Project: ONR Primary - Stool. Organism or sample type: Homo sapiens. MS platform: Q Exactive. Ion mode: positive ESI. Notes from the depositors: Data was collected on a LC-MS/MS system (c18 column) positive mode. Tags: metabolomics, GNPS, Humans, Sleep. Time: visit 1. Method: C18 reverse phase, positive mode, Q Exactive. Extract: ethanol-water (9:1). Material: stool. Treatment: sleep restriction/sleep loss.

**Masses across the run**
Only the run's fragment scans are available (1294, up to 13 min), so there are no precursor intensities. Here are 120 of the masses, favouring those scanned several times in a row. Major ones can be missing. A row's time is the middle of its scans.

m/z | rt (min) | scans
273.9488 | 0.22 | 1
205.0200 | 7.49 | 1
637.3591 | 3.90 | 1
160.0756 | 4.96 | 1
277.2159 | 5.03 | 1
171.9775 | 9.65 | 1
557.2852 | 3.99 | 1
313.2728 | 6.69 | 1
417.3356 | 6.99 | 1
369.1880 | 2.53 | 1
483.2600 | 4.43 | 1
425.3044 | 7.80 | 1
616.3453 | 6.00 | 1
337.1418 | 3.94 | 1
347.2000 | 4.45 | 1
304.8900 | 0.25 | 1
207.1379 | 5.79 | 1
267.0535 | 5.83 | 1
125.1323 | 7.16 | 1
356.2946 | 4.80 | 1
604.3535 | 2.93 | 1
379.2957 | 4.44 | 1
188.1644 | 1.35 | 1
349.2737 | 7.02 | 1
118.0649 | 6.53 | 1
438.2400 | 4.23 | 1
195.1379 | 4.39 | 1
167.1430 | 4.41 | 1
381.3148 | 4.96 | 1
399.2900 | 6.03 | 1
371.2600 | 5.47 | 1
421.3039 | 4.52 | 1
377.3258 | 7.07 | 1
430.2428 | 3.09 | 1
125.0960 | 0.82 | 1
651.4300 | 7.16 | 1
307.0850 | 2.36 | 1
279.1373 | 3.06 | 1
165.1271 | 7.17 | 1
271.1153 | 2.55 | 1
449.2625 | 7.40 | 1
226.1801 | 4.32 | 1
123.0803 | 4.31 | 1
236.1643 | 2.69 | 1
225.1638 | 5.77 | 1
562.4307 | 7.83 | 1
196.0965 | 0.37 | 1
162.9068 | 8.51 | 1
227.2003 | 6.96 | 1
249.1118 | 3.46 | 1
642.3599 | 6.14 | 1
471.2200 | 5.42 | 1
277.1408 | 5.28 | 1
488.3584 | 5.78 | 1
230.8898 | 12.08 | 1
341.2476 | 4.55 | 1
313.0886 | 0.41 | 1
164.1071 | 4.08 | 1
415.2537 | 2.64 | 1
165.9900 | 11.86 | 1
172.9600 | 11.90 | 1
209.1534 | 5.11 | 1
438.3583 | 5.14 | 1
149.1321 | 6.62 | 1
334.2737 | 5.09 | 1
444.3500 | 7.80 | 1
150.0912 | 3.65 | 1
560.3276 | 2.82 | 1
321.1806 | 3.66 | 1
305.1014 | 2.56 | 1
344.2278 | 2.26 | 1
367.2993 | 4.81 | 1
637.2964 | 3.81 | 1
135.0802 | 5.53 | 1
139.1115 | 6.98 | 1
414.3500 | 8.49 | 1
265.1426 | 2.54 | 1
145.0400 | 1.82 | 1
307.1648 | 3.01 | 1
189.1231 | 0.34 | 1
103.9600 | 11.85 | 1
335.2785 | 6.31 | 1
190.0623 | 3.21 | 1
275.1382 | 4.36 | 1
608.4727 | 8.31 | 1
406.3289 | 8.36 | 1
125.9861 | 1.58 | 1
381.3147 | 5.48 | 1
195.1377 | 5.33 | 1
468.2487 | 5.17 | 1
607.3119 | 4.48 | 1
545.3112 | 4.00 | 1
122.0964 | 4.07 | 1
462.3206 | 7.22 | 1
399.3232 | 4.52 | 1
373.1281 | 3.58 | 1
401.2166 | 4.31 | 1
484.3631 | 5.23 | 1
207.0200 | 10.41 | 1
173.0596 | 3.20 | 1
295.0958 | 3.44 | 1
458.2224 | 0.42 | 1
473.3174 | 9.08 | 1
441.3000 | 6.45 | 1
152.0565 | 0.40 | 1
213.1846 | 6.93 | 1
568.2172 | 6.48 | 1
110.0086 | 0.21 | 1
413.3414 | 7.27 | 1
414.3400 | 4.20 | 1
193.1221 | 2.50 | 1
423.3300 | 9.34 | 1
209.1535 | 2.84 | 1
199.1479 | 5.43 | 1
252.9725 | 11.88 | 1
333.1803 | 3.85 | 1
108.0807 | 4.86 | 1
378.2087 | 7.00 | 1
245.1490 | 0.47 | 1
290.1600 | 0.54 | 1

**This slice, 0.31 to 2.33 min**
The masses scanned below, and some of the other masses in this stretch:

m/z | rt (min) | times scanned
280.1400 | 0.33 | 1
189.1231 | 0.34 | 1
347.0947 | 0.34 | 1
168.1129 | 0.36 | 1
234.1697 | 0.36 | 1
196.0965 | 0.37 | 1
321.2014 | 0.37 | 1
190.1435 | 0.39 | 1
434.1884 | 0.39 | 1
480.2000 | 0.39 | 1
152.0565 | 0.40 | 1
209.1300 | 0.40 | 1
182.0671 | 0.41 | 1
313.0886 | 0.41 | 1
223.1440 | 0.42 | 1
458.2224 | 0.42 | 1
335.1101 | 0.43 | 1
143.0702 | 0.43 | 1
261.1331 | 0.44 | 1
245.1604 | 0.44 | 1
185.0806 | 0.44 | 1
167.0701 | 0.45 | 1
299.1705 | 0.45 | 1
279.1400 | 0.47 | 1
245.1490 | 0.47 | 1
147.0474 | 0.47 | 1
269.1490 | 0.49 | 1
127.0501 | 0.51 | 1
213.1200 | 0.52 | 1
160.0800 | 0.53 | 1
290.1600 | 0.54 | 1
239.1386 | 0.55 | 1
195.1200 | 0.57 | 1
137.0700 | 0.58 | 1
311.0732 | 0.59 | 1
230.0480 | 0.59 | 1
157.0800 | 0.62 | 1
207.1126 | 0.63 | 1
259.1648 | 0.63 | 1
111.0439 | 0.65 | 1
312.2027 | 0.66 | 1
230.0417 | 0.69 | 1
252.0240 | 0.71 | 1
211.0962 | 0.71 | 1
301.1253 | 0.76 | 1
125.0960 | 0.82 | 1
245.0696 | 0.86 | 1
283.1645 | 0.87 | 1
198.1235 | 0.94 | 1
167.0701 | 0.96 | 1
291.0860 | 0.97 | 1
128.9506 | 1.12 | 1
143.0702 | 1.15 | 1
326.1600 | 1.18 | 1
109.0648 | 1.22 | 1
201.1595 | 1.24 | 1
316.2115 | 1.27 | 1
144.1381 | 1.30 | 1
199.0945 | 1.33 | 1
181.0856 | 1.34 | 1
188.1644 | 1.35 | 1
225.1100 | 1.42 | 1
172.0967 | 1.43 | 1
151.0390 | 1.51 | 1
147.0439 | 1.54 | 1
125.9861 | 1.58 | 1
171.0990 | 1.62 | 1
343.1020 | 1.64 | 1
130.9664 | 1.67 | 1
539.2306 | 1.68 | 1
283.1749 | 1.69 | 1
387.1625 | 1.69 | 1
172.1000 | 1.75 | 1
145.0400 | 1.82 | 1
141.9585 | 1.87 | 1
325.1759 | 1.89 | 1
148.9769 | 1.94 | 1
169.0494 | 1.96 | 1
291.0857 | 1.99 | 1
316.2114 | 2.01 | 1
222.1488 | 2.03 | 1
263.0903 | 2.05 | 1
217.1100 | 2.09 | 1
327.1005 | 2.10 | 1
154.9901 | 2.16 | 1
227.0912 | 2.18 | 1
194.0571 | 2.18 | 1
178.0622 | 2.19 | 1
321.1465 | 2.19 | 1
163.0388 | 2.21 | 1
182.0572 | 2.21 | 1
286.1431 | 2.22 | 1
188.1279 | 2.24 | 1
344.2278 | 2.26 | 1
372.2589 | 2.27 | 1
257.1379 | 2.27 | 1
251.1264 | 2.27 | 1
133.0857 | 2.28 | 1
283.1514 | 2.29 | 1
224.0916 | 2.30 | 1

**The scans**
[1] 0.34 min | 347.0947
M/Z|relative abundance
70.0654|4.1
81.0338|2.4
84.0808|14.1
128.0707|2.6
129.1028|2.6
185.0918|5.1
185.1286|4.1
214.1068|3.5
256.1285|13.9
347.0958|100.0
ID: Low-mass fragments fit 128.0707 C6H10NO2+, 84.0808 C5H10N+, 81.0338 C5H5O+, 70.0654 C4H8N+. Commonly read as 84.0808 (lysine or pipecolate immonium), 70.0654 (proline immonium), though other structures fit. Formula: undetermined. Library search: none.

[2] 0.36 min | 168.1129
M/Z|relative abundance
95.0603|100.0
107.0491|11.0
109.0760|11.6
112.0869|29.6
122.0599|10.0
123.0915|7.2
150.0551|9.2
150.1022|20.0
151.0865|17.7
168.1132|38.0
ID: Level 3: C8H13N3O | [M+H]+ | CCC(=O)NCCc1c[nH]cn1 or isomer.
Peak assignments: 95.0603 C5H7N2+ (C3H7NO lost); 107.0491 C7H7O+ (CH7N3 lost); 109.0760 C6H9N2+ (C2H5NO lost); 112.0869 C5H10N3+ (C3H4O lost); 122.0599 C7H8NO+ (CH6N2 lost); 123.0915 C7H11N2+ (CH3NO lost); 150.1022 C8H12N3+ (H2O lost); 151.0865 C8H11N2O+ (NH3 lost); 168.1132 precursor

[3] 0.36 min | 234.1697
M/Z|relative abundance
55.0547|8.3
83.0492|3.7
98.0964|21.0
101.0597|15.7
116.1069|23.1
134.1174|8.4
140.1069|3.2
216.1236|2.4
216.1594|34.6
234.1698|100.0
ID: Likely formula C11H23NO4 ([M+H]+, ion C11H24NO4+). Confidence 0.98.
Candidates for C11H23NO4 [M+H]+, with the chance of each: CC(O)CN(CCCCC(=O)O)CC(C)O (in silico): 11%; not listed: 89%
Peak assignments: 55.0547 C4H7+ (C7H17NO4 lost); 83.0492 C5H7O+; 98.0964 C6H12N+ (C5H12O4 lost); 101.0597 C5H9O2+ (C6H15NO2 lost); 116.1069 C6H14NO+ (C5H10O3 lost); 134.1174 C6H16NO2+ (C5H8O2 lost); 140.1069 C8H14NO+; 216.1594 C11H22NO3+ (H2O lost); 234.1698 precursor

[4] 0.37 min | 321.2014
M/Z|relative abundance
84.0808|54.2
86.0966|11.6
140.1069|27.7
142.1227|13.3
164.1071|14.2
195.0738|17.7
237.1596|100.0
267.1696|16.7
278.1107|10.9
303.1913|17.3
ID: Likely formula C14H28N2O6 ([M+H]+, ion C14H29N2O6+). Confidence 0.95.
Candidates for C14H28N2O6 [M+H]+, with the chance of each: CCC(=O)NCCCCCNCC(=O)C(O)C(O)C(O)CO (in silico): 20%; not listed: 80%
Peak assignments: 84.0808 C5H10N+; 86.0966 C5H12N+; 140.1069 C8H14NO+ (C6H15NO5 lost); 142.1227 C8H16NO+ (C6H13NO5 lost); 164.1071 C10H14NO+; 237.1596 C13H21N2O2+; 267.1696 C14H23N2O3+ (3 H2O lost); 303.1913 C14H27N2O5+ (H2O lost)

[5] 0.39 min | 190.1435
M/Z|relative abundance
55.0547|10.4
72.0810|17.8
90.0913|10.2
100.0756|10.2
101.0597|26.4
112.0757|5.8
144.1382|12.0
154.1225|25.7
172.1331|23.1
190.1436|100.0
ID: Likely formula C9H19NO3 ([M+H]+, ion C9H20NO3+). Confidence 0.98.
Candidates for C9H19NO3 [M+H]+, with the chance of each: CC(O)C(C)NCCCCC(=O)O (in silico): 8%; 5-(4-hydroxybutylamino)pentanoic acid, O=C(O)CCCCNCCCCO: 7%; not listed: 85%
Peak assignments: 55.0547 C4H7+ (C5H13NO3 lost); 72.0810 C4H10N+ (C5H10O3 lost); 90.0913 C4H12NO+ (C5H8O2 lost); 100.0756 C5H10NO+ (C4H10O2 lost); 101.0597 C5H9O2+ (C4H11NO lost); 112.0757 C6H10NO+; 144.1382 C8H18NO+ (CH2O2 lost); 154.1225 C9H16NO+ (2 H2O lost); 172.1331 C9H18NO2+ (H2O lost); 190.1436 precursor

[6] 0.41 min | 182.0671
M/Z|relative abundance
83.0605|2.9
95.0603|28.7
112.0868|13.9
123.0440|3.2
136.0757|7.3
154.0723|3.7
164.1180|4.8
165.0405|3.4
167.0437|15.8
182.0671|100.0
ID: Likely formula C6H7N5O2 ([M+H]+, ion C6H8N5O2+). Confidence 0.95.
Peak assignments: 83.0605 C4H7N2+ (C2HN3O2 lost); 95.0603 C5H7N2+ (CHN3O2 lost); 154.0723 C5H8N5O+ (CO lost); 165.0405 C6H5N4O2+ (NH3 lost); 167.0437 C5H5N5O2+•; 182.0671 precursor

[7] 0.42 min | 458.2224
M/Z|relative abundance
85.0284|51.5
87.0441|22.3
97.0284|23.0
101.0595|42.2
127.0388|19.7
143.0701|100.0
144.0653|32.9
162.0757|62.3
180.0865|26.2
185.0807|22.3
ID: Best ion formula, uncertain: C18H36NO12+. Confidence 0.81.
Peak assignments: 85.0284 C4H5O2+; 87.0441 C4H7O2+; 97.0284 C5H5O2+; 101.0595 C5H9O2+; 127.0388 C6H7O3+; 143.0701 C7H11O3+; 144.0653 C6H10NO3+; 162.0757 C6H12NO4+; 180.0865 C6H14NO5+; 185.0807 C9H13O4+

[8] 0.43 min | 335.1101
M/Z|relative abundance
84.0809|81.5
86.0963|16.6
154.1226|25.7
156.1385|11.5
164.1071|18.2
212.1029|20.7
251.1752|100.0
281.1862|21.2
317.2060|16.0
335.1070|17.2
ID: Low-mass fragments fit 164.1071 C10H14NO+, 156.1385 C9H18NO+, 154.1226 C9H16NO+, 86.0963 C5H12N+, 84.0809 C5H10N+. Commonly read as 86.0963 (leucine or isoleucine immonium), 84.0809 (lysine or pipecolate immonium), though other structures fit. Formula: undetermined. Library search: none.

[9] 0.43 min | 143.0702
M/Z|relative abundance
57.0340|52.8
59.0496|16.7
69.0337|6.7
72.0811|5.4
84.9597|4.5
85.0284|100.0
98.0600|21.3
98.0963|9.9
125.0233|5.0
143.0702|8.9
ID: Ion formula C7H11O3+; adduct and structure open. Confidence 0.99.
Peak assignments: 57.0340 C3H5O+ (C4H6O2 lost); 59.0496 C3H7O+ (C4H4O2 lost); 69.0337 C4H5O+ (C3H6O2 lost); 85.0284 C4H5O2+ (C3H6O lost); 143.0702 precursor

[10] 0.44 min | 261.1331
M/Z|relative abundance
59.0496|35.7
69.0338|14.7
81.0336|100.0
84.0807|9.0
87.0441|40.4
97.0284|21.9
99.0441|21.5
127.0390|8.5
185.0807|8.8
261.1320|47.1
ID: Likely formula C12H20O6 ([M+H]+, ion C12H21O6+). Confidence 0.85.
Peak assignments: 59.0496 C3H7O+; 69.0338 C4H5O+ (C8H16O5 lost); 81.0336 C5H5O+ (C7H16O5 lost); 87.0441 C4H7O2+ (C8H14O4 lost); 97.0284 C5H5O2+ (C7H16O4 lost); 99.0441 C5H7O2+ (C7H14O4 lost); 127.0390 C6H7O3+ (C6H14O3 lost); 185.0807 C9H13O4+ (C3H8O2 lost); 261.1320 precursor

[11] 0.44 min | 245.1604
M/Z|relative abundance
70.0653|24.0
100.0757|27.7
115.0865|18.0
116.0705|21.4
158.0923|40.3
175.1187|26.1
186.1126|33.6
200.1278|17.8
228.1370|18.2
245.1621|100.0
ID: Likely formula C10H20N4O3 ([M+H]+, ion C10H21N4O3+). Confidence 0.84. Likely class: Carboxylic acids and derivatives.
Peak assignments: 70.0653 C4H8N+ (C6H13N3O3 lost); 100.0757 C5H10NO+ (C5H11N3O2 lost); 115.0865 C5H11N2O+ (C5H10N2O2 lost); 116.0705 C5H10NO2+ (C5H11N3O lost); 158.0923 C6H12N3O2+ (C4H9NO lost); 175.1187 C6H15N4O2+ (C4H6O lost); 186.1126 C9H16NO3+ (CH5N3 lost); 245.1621 precursor

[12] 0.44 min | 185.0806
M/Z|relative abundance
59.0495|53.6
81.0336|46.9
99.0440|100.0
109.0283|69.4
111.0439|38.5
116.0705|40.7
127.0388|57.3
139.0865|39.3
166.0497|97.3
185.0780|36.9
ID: Low-mass fragments fit 139.0865 C7H11N2O+, 127.0388 C6H7O3+, 116.0705 C5H10NO2+, 111.0439 C6H7O2+, 109.0283 C6H5O2+, 99.0440 C5H7O2+, 81.0336 C5H5O+, 59.0495 C3H7O+. Formula: undetermined. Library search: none.

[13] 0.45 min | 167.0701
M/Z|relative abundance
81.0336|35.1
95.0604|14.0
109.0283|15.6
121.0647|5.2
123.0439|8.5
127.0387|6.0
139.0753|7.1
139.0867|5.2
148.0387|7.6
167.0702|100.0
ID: Likely formula C9H10O3 ([M+H]+, ion C9H11O3+). Confidence 0.81.
Peak assignments: 81.0336 C5H5O+ (C4H6O2 lost); 109.0283 C6H5O2+ (C3H6O lost); 121.0647 C8H9O+ (CH2O2 lost); 123.0439 C7H7O2+ (C2H4O lost); 127.0387 C6H7O3+ (C3H4 lost); 139.0753 C8H11O2+ (CO lost); 167.0702 precursor

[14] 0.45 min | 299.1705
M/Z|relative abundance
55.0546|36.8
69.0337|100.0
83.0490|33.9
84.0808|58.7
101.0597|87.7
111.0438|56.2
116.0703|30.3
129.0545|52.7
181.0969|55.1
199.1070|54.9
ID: Low-mass fragments fit 116.0703 C5H10NO2+, 84.0808 C5H10N+, 83.0490 C5H7O+, 69.0337 C4H5O+, 55.0546 C4H7+. Commonly read as 84.0808 (lysine or pipecolate immonium), though other structures fit. Tentative formulas, best first: C13H23N4O4+, score 0.31. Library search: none.

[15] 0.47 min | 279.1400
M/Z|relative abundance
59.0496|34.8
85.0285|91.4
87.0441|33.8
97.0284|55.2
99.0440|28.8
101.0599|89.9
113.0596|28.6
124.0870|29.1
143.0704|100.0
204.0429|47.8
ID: Low-mass fragments fit 124.0870 C6H10N3+, 113.0596 C6H9O2+, 101.0599 C5H9O2+, 99.0440 C5H7O2+, 97.0284 C5H5O2+, 87.0441 C4H7O2+, 85.0285 C4H5O2+, 59.0496 C3H7O+. Formula: undetermined. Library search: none.

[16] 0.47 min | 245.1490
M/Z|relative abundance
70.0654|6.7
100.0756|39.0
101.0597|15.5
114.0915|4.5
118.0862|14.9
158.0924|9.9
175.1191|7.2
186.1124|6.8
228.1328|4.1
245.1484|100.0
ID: Likely formula C11H20N2O4 ([M+H]+, ion C11H21N2O4+). Confidence 0.82.
Peak assignments: 70.0654 C4H8N+ (C7H13NO4 lost); 100.0756 C5H10NO+ (C6H11NO3 lost); 101.0597 C5H9O2+ (C6H12N2O2 lost); 114.0915 C6H12NO+ (C5H9NO3 lost); 118.0862 C5H12NO2+ (C6H9NO2 lost); 186.1124 C9H16NO3+ (C2H5NO lost); 245.1484 precursor

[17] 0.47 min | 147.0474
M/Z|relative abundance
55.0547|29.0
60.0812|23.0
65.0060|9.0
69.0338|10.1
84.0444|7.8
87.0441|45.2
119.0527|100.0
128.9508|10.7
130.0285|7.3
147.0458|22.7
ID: Likely formula C6H10O2S ([M+H]+, ion C6H11O2S+). Confidence 0.81.
Peak assignments: 55.0547 C4H7+ (C2H4O2S lost); 65.0060 CH5OS+ (C5H6O lost); 69.0338 C4H5O+ (C2H6OS lost); 87.0441 C4H7O2+ (C2H4S lost); 119.0527 C5H11OS+ (CO lost); 147.0458 precursor

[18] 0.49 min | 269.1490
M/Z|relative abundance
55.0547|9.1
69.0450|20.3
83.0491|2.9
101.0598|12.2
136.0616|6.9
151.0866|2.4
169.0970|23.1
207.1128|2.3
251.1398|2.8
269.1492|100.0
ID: Best ion formula, uncertain: C13H21N2O4+. A better scan would help confirm this. Confidence 0.79.
Peak assignments: 55.0547 C4H7+; 69.0450 C3H5N2+; 83.0491 C5H7O+ (C8H14N2O3 lost); 101.0598 C5H9O2+ (C8H12N2O2 lost); 151.0866 C8H11N2O+ (C5H10O3 lost); 169.0970 C8H13N2O2+ (C5H8O2 lost); 207.1128 C11H15N2O2+ (C2H6O2 lost); 251.1398 C13H19N2O3+ (H2O lost); 269.1492 precursor

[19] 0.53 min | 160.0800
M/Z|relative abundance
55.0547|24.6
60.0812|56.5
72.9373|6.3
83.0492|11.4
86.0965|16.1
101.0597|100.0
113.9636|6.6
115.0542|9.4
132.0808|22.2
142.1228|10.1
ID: Low-mass fragments fit 86.0965 C5H12N+, 83.0492 C5H7O+, 60.0812 C3H10N+, 55.0547 C4H7+. Commonly read as 86.0965 (leucine or isoleucine immonium), though other structures fit. Formula: undetermined. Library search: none.

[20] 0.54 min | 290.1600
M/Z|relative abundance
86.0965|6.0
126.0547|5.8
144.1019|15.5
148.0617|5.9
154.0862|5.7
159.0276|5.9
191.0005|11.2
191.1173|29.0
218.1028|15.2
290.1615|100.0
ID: Neutral losses: C6H10O4 to 144.1019. Low-mass fragments fit 154.0862 C8H12NO2+, 148.0617 C6H6N5+, 144.1019 C7H14NO2+, 126.0547 C6H8NO2+, 86.0965 C5H12N+. Commonly read as 86.0965 (leucine or isoleucine immonium), though other structures fit. Formula: undetermined. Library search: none.

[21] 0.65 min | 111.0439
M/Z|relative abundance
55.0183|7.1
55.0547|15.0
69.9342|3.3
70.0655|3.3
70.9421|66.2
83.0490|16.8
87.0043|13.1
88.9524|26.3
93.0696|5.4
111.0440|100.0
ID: Likely formula C6H6O2 ([M+H]+, ion C6H7O2+).

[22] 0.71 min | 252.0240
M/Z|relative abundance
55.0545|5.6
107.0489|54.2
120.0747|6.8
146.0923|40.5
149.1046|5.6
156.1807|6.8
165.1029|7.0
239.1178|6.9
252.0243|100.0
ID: Formula: undetermined. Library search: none.

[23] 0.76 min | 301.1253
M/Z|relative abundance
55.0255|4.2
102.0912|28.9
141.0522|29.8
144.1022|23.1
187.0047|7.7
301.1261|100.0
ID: Low-mass fragments fit 102.0912 C5H12NO+. Formula: undetermined. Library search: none.

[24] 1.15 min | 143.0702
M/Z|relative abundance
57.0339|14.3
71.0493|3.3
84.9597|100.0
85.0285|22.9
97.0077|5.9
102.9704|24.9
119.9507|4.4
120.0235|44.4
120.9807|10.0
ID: Ion formula C7H11O3+; adduct and structure open. A better scan would help confirm this. Much of the strong signal is not assigned to this ion.

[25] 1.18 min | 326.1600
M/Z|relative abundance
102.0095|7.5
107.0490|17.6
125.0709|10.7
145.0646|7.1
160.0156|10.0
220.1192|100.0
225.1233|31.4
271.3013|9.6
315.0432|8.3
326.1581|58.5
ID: Best ion formula, uncertain: C16H24NO6+. Another ion of the same compound would help confirm this.

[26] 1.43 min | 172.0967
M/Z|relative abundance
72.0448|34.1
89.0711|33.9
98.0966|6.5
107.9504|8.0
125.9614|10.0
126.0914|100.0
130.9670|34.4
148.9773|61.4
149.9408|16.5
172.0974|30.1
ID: Ion formula C8H14NO3+; adduct and structure open. A better scan would help confirm this.

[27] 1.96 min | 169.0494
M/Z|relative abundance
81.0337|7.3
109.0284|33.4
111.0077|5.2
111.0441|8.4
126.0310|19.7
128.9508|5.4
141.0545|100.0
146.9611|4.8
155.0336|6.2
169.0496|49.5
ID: Ion formula C8H9O4+; adduct and structure open. Confidence 1.00.
Peak assignments: 81.0337 C5H5O+ (C3H4O3 lost); 109.0284 C6H5O2+ (C2H4O2 lost); 111.0077 C5H3O3+ (C3H6O lost); 111.0441 C6H7O2+ (C2H2O2 lost); 126.0310 C6H6O3+•; 141.0545 C7H9O3+ (CO lost); 155.0336 C7H7O4+ (CH2 lost); 169.0496 precursor

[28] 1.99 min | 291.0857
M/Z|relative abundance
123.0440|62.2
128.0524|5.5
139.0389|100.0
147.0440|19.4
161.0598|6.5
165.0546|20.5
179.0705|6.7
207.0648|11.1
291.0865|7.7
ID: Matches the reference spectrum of epicatechin. Formula C15H14O6, ion [M+H]+, structure Oc1cc(O)c2c(c1)OC(c1ccc(O)c(O)c1)C(O)C2. The spectrum does not separate it from 3`,4,4`,5,7-Pentahydroxyflavan (Oc1cc(O)c2c(c1)OC(c1ccc(O)c(O)c1)CC2O). Belongs to Phenylpropanoids and polyketides / Flavonoids.
Peak assignments: 123.0440 C7H7O2+ (C8H8O4 lost); 139.0389 C7H7O3+ (C8H8O3 lost); 147.0440 C9H7O2+ (C6H8O4 lost); 161.0598 C10H9O2+ (C5H6O4 lost); 165.0546 C9H9O3+ (C6H6O3 lost); 179.0705 C10H11O3+ (C5H4O3 lost); 207.0648 C11H11O4+ (C4H4O2 lost); 291.0865 precursor

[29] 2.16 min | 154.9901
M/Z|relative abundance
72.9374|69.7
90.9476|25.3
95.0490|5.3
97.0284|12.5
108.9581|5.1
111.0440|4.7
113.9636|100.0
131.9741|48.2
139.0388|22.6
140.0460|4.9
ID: Reads as inorganic or metal-containing ion. Confidence 0.80.

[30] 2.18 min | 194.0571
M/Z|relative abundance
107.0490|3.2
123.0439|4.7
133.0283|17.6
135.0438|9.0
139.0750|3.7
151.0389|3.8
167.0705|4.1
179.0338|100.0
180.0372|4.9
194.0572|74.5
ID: Reads as calcium adduct ion (CaC4H14N2O4+). Confidence 0.63.

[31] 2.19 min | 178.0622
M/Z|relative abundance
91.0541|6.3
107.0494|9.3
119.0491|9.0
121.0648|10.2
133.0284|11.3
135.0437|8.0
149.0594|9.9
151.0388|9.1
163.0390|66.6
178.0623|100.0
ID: Low-mass fragments fit 121.0648 C8H9O+, 107.0494 C7H7O+. Formula: undetermined. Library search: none. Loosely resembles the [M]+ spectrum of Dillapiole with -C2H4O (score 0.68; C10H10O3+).

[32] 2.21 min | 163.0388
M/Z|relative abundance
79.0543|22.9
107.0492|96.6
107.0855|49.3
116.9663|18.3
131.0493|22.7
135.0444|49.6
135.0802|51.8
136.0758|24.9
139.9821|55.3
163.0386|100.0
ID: Ion formula C9H7O3+; adduct and structure open.

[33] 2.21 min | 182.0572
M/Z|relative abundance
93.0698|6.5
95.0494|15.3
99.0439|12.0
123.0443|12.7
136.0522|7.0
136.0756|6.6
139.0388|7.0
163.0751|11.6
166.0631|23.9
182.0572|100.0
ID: Neutral losses: CH2O2 to 136.0522. Low-mass fragments fit 139.0388 C7H7O3+, 123.0443 C7H7O2+, 99.0439 C5H7O2+. Tentative formulas, best first: C5H13NO4P+, score 0.20. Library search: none.

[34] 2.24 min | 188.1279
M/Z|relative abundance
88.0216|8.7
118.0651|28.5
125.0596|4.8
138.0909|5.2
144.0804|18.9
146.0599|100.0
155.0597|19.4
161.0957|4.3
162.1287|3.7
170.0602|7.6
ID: Ion formula C9H18NO3+; adduct and structure open. A better scan would help confirm this. Much of the strong signal is not assigned to this ion.

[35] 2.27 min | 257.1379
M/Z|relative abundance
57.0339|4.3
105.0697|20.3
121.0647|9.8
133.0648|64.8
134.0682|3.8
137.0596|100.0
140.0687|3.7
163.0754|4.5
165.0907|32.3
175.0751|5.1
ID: Tentatively 2-[4-(3-Hydroxypropyl)-2-methoxyphenoxy]-1,3-propanediol, COc1cc(CCCO)ccc1OC(CO)CO (C13H20O5, [M+H]+). Confidence 0.64. Likely class: Phenol ethers.
Candidates for C13H20O5 [M+H]+, with the chance of each: 2-[4-(3-Hydroxypropyl)-2-methoxyphenoxy]-1,3-propanediol, COc1cc(CCCO)ccc1OC(CO)CO: 64%; not listed: 36%
Peak assignments: 57.0339 C3H5O+; 105.0697 C8H9+ (C5H12O5 lost); 121.0647 C8H9O+ (C5H12O4 lost); 133.0648 C9H9O+; 137.0596 C8H9O2+ (C5H12O3 lost); 163.0754 C10H11O2+; 165.0907 C10H13O2+ (C3H8O3 lost); 175.0751 C11H11O2+

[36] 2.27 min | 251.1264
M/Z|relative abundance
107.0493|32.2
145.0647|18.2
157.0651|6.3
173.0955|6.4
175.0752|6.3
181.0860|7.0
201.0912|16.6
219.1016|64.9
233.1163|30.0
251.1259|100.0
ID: Neutral losses: H2O to 233.1163, CH4O to 219.1016. Low-mass fragments fit 107.0493 C7H7O+. Formula: undetermined. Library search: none.

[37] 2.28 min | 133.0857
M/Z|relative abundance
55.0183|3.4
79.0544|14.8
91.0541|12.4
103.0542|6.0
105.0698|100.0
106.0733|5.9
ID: Ion formula C6H13O3+; adduct and structure open. A better scan would help confirm this. Much of the strong signal is not assigned to this ion.

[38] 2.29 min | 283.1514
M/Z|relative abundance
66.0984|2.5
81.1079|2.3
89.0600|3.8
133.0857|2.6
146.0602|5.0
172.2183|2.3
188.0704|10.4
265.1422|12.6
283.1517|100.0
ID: Best ion formula, uncertain: C13H24NaO5+. The call may need more than this one scan.

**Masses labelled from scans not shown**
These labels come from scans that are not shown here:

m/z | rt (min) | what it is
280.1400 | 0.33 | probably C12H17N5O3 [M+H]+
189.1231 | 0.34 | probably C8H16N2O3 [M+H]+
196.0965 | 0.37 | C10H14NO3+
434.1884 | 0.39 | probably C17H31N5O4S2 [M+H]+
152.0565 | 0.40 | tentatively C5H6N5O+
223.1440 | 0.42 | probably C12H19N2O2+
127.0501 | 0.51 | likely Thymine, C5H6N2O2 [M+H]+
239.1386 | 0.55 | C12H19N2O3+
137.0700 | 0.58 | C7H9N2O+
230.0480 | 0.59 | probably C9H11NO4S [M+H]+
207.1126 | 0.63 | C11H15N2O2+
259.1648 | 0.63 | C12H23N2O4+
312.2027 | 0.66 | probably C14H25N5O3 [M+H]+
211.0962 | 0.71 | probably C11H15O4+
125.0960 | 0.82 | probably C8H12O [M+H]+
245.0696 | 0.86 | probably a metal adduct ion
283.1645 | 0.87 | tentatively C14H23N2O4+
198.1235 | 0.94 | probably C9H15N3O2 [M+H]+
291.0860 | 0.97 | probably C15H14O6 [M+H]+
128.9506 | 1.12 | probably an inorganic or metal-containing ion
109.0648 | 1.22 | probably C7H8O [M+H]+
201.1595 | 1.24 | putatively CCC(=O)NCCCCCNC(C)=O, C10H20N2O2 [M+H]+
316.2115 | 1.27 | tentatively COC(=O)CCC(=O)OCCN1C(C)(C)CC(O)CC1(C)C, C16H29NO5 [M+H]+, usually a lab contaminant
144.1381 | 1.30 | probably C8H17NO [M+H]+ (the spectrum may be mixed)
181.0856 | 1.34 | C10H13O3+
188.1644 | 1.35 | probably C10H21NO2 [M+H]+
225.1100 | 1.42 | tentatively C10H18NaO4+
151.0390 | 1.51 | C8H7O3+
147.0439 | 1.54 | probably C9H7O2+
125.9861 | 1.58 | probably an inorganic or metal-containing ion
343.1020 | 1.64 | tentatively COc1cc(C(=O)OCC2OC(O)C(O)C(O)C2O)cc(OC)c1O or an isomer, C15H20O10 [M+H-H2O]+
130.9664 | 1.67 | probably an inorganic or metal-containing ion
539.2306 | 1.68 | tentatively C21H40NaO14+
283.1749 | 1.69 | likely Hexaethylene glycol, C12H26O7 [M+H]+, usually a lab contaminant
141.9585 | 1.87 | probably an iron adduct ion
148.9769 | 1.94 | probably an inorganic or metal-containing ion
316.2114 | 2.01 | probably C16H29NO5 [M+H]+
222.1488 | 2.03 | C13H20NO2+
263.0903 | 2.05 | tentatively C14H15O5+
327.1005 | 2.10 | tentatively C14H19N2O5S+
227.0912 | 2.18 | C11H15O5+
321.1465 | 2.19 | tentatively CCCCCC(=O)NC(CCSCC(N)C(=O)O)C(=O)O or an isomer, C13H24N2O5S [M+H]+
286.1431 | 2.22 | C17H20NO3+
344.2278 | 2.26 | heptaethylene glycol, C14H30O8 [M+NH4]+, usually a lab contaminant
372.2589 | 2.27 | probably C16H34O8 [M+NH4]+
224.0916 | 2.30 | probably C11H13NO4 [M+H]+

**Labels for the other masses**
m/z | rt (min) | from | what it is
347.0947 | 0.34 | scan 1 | unknown
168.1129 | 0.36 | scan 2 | tentatively CCC(=O)NCCc1c[nH]cn1 or an isomer, C8H13N3O [M+H]+
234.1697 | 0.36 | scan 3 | probably C11H23NO4 [M+H]+
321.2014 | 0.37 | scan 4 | probably C14H28N2O6 [M+H]+
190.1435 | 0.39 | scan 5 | probably C9H19NO3 [M+H]+
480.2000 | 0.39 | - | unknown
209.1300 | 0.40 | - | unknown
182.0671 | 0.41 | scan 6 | probably C6H7N5O2 [M+H]+
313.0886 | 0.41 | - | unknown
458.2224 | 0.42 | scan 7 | tentatively C18H36NO12+
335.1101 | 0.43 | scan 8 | unknown
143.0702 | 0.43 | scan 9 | C7H11O3+
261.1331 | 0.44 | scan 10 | probably C12H20O6 [M+H]+
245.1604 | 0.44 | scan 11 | probably C10H20N4O3 [M+H]+
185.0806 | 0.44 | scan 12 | unknown
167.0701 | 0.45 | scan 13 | probably C9H10O3 [M+H]+
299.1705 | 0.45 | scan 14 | unknown
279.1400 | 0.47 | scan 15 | unknown
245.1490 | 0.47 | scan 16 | probably C11H20N2O4 [M+H]+
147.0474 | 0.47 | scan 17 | probably C6H10O2S [M+H]+
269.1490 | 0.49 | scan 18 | tentatively C13H21N2O4+
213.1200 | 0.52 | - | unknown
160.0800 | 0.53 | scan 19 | unknown
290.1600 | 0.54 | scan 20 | unknown
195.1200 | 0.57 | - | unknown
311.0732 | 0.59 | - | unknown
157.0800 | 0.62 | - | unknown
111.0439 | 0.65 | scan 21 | probably C6H6O2 [M+H]+
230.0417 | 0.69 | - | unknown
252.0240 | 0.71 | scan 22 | unknown
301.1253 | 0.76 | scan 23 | unknown
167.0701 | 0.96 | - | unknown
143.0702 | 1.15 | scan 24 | probably C7H11O3+ (the spectrum may be mixed)
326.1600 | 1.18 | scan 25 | tentatively C16H24NO6+
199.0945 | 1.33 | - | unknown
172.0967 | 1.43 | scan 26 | probably C8H14NO3+
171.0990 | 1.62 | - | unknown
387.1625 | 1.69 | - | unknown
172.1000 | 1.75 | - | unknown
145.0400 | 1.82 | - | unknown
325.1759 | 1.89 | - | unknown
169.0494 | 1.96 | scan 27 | C8H9O4+
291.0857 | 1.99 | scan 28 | putatively epicatechin or an isomer, C15H14O6 [M+H]+
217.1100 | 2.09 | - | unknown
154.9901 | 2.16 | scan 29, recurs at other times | probably an inorganic or metal-containing ion (perhaps background, or a peak's tail)
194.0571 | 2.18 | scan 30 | probably a calcium adduct ion
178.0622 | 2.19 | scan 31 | unknown
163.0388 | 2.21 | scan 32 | probably C9H7O3+
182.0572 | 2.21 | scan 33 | unknown
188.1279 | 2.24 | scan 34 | probably C9H18NO3+ (the spectrum may be mixed)
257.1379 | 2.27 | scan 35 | tentatively 2-[4-(3-Hydroxypropyl)-2-methoxyphenoxy]-1,3-propanediol, C13H20O5 [M+H]+
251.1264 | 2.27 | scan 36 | unknown
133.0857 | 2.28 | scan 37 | probably C6H13O3+ (the spectrum may be mixed)
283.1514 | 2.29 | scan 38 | tentatively C13H24NaO5+